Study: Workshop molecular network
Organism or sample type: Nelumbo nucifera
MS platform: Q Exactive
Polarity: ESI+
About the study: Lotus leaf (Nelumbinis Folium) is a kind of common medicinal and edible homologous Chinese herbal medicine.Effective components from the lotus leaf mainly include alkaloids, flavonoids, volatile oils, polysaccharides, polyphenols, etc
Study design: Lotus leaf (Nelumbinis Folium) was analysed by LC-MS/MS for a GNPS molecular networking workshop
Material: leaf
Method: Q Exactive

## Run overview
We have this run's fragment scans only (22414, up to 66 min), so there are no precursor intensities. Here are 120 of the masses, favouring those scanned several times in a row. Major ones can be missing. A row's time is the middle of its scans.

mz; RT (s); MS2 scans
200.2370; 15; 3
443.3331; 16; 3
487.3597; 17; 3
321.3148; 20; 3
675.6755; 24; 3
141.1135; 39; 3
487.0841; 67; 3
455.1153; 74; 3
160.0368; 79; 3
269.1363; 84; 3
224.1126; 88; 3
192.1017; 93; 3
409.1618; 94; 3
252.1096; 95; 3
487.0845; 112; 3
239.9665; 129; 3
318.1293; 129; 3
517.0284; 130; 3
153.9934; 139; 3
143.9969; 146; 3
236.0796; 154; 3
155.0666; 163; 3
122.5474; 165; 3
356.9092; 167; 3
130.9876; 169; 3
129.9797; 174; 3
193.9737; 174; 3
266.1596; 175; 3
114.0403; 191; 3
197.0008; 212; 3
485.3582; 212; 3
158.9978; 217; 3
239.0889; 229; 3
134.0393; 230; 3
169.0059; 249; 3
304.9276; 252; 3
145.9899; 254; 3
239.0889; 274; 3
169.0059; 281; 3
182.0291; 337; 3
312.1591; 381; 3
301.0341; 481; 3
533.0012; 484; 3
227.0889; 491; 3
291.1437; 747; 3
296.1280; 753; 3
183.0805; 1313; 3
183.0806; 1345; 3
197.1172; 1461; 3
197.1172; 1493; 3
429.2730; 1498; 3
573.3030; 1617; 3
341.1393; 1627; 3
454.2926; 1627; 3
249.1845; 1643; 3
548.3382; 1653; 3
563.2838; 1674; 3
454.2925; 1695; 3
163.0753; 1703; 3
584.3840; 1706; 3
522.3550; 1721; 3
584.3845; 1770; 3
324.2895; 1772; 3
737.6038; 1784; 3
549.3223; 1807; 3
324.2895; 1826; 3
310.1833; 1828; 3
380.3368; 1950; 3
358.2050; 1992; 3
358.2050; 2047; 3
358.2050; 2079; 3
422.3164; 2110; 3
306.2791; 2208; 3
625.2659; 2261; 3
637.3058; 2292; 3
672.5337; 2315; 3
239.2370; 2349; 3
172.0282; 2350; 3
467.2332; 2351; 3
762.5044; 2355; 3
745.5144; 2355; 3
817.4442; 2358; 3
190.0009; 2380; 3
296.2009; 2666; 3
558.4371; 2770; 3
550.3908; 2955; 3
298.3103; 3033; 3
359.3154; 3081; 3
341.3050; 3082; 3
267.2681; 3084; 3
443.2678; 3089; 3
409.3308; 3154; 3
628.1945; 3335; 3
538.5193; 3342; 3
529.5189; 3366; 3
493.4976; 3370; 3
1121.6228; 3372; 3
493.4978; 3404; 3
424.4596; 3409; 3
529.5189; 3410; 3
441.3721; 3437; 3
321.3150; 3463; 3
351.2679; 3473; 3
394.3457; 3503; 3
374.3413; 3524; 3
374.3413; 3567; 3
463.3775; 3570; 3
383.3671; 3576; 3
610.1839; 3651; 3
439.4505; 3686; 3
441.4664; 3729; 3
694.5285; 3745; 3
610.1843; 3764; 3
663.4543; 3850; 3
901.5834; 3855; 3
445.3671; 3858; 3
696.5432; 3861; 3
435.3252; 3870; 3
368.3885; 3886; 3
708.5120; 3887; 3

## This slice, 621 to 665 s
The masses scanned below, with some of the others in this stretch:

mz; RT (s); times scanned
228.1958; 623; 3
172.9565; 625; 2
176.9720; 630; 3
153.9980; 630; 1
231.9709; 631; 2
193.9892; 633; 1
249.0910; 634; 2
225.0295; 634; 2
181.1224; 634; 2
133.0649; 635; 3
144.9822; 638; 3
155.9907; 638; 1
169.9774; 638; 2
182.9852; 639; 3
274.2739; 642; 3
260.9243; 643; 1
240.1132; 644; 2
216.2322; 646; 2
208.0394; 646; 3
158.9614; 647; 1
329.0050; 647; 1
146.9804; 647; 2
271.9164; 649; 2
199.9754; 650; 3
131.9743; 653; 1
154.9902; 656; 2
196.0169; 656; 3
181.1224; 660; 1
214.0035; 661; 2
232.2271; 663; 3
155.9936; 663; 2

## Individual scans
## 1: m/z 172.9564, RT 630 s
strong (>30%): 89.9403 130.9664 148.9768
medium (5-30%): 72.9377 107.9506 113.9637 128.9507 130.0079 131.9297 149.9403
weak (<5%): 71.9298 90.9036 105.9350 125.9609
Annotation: Reads as inorganic or metal-containing ion.

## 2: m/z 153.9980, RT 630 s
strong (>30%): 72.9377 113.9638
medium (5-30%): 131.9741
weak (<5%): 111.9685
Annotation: Reads as inorganic or metal-containing ion.

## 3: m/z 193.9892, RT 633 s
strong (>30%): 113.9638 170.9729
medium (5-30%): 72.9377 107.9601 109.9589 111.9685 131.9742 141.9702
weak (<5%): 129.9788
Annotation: Reads as inorganic or metal-containing ion.

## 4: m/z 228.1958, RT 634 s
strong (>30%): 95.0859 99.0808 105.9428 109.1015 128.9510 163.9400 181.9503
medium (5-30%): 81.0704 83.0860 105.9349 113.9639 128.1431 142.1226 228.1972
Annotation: Composition C13H26NO2+; not identified further.
Peak assignments: m/z 81.0704 C6H9+ | m/z 83.0860 C6H11+ | m/z 95.0859 C7H11+ | m/z 99.0808 C6H11O+ | m/z 109.1015 C8H13+ | m/z 228.1972 C13H26NO2+ precursor

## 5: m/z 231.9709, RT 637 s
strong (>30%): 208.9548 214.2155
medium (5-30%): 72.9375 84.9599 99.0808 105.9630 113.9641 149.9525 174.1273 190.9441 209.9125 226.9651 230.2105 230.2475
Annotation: Probably not a sample metabolite as such: iron adduct ion, FeC4H8N4O2S+. A better scan would help confirm this.

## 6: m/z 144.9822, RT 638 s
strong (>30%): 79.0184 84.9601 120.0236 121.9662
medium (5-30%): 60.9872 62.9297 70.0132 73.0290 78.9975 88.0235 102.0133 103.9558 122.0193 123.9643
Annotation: Precursor loses C2H4O2 to 84.9601.

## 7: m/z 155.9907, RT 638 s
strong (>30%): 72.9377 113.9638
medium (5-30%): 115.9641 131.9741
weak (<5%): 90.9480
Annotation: Reads as inorganic or metal-containing ion.

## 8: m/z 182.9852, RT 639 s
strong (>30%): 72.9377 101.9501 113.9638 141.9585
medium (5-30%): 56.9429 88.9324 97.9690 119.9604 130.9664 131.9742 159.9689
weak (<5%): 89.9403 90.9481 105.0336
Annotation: Reads as inorganic or metal-containing ion.

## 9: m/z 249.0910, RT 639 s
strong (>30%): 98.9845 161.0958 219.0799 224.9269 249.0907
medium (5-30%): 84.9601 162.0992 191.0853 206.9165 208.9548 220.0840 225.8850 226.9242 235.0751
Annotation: Composition C17H13O2+; not identified further. Another ion of the same compound would help confirm this.

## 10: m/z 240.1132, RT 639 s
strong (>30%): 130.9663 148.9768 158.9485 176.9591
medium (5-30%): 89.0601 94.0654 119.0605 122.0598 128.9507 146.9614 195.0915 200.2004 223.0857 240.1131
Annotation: Best ion formula, uncertain: C14H14N3O+. The call may need more than this one scan. Much of the strong signal is not assigned to this ion.

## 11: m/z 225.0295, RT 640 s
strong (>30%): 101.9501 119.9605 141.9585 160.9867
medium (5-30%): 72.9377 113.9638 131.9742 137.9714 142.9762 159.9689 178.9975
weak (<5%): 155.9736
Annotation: Reads as inorganic or metal-containing ion.

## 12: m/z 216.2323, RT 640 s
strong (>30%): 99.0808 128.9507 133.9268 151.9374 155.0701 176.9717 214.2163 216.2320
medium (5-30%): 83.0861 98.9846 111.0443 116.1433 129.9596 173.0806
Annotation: Best ion formula, uncertain: C13H30NO+. The call may need more than this one scan. Much of the strong signal is not assigned to this ion.

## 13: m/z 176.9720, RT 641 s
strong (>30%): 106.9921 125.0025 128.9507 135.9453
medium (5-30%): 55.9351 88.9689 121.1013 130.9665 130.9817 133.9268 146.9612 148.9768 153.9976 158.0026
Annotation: Reads as inorganic or metal-containing ion.

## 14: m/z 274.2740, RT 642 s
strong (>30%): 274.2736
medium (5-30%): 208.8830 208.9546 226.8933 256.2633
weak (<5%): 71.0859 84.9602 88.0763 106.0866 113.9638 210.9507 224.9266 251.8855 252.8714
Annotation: Composition C16H36NO2+; not identified further.

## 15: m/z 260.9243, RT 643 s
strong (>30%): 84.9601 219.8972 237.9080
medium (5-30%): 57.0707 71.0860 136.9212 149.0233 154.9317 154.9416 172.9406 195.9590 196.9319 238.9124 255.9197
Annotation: Reads as inorganic or metal-containing ion.

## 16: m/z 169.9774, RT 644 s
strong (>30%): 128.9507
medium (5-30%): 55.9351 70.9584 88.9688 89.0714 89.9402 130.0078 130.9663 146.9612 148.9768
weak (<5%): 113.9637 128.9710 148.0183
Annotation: Reads as inorganic or metal-containing ion.

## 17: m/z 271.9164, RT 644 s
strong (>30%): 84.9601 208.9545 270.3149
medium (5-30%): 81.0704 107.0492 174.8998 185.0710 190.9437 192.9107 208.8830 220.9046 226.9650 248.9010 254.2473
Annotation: Reads as inorganic or metal-containing ion.

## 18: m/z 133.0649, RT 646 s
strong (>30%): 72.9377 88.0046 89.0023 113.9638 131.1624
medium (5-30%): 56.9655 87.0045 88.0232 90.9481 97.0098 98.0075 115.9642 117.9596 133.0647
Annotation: Best ion formula, uncertain: C9H9O+. The call may need more than this one scan. Much of the strong signal is not assigned to this ion.

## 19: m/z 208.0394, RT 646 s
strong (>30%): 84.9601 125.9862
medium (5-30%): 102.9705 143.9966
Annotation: Probably not a sample metabolite as such: calcium adduct ion, CaC7H10N3O2+.

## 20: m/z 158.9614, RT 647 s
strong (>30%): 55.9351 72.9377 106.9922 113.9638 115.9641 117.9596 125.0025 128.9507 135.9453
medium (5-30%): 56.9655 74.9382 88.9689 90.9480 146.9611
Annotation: Reads as salt cluster ion.

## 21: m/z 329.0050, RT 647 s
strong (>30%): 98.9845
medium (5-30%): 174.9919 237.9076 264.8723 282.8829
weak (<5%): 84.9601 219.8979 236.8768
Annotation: Reads as inorganic or metal-containing ion.

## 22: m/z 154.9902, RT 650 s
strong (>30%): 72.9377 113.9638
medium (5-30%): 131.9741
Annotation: Reads as inorganic or metal-containing ion.

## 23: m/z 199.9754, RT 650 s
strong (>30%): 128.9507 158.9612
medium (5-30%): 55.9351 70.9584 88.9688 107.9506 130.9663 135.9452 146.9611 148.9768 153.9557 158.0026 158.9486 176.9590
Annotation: Reads as inorganic or metal-containing ion.

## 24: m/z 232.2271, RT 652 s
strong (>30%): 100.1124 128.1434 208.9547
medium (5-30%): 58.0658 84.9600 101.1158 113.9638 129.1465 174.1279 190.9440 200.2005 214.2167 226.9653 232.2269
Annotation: Best ion formula, uncertain: C13H30NO2+.
Peak assignments: m/z 58.0658 C3H8N+ | m/z 100.1124 C6H14N+ | m/z 128.1434 C8H18N+ | m/z 200.2005 C12H26NO+ (loss of CH4O) | m/z 214.2167 C13H28NO+ (loss of H2O) | m/z 232.2269 C13H30NO2+ precursor

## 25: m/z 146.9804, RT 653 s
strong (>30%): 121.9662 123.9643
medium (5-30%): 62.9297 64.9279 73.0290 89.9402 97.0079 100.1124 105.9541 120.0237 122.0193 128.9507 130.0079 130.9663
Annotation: No confident match or formula.

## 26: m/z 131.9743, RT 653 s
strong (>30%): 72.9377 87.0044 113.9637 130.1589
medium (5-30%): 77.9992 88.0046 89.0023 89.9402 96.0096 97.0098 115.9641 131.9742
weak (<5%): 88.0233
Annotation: Probably not a sample metabolite as such: iron adduct ion, FeC2H6NO2+.

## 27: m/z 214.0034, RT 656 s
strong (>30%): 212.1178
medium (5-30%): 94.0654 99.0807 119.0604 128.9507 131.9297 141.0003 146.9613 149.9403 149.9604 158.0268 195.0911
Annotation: No confident match or formula.

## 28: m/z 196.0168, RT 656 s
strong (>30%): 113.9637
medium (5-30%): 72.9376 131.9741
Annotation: Reads as inorganic or metal-containing ion.

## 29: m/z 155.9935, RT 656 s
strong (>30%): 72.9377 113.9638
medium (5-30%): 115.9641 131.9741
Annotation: Reads as inorganic or metal-containing ion.

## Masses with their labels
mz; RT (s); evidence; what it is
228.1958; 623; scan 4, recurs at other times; C13H26NO2+ (perhaps background, or a peak's tail)
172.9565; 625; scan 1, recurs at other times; probably an inorganic or metal-containing ion (perhaps background, or a peak's tail)
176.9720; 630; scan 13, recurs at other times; probably an inorganic or metal-containing ion (perhaps background, or a peak's tail)
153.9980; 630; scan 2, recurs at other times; probably an inorganic or metal-containing ion (perhaps background, or a peak's tail)
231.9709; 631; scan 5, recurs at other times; probably an iron adduct ion (perhaps background, or a peak's tail)
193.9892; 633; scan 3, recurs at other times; probably an inorganic or metal-containing ion (perhaps background, or a peak's tail)
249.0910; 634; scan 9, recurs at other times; probably C17H13O2+ (perhaps background, or a peak's tail)
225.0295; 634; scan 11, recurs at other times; probably an inorganic or metal-containing ion (perhaps background, or a peak's tail)
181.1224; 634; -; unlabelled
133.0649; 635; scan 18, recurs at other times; tentatively C9H9O+ (the spectrum may be mixed) (perhaps background, or a peak's tail)
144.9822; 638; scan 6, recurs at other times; unlabelled (perhaps background, or a peak's tail)
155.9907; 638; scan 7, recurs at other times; probably an inorganic or metal-containing ion (perhaps background, or a peak's tail)
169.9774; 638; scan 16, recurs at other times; probably an inorganic or metal-containing ion (perhaps background, or a peak's tail)
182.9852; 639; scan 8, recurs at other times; probably an inorganic or metal-containing ion (perhaps background, or a peak's tail)
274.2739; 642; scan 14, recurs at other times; probably C16H36NO2+ (perhaps background, or a peak's tail)
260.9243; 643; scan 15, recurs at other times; probably an inorganic or metal-containing ion (perhaps background, or a peak's tail)
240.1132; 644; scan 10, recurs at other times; tentatively C14H14N3O+ (the spectrum may be mixed) (perhaps background, or a peak's tail)
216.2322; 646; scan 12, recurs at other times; tentatively C13H30NO+ (the spectrum may be mixed) (perhaps background, or a peak's tail)
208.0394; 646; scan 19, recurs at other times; probably a calcium adduct ion (perhaps background, or a peak's tail)
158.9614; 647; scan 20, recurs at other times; probably a salt cluster ion (perhaps background, or a peak's tail)
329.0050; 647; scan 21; probably an inorganic or metal-containing ion
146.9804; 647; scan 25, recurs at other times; unlabelled (perhaps background, or a peak's tail)
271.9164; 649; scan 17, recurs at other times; probably an inorganic or metal-containing ion (perhaps background, or a peak's tail)
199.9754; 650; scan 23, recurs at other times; probably an inorganic or metal-containing ion (perhaps background, or a peak's tail)
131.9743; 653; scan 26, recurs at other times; probably an iron adduct ion (perhaps background, or a peak's tail)
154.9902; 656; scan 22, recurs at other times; probably an inorganic or metal-containing ion (perhaps background, or a peak's tail)
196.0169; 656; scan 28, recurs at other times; probably an inorganic or metal-containing ion (perhaps background, or a peak's tail)
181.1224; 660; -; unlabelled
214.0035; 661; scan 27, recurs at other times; unlabelled (perhaps background, or a peak's tail)
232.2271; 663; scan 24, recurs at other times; tentatively C13H30NO2+ (perhaps background, or a peak's tail)
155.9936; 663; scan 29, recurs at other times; probably an inorganic or metal-containing ion (perhaps background, or a peak's tail)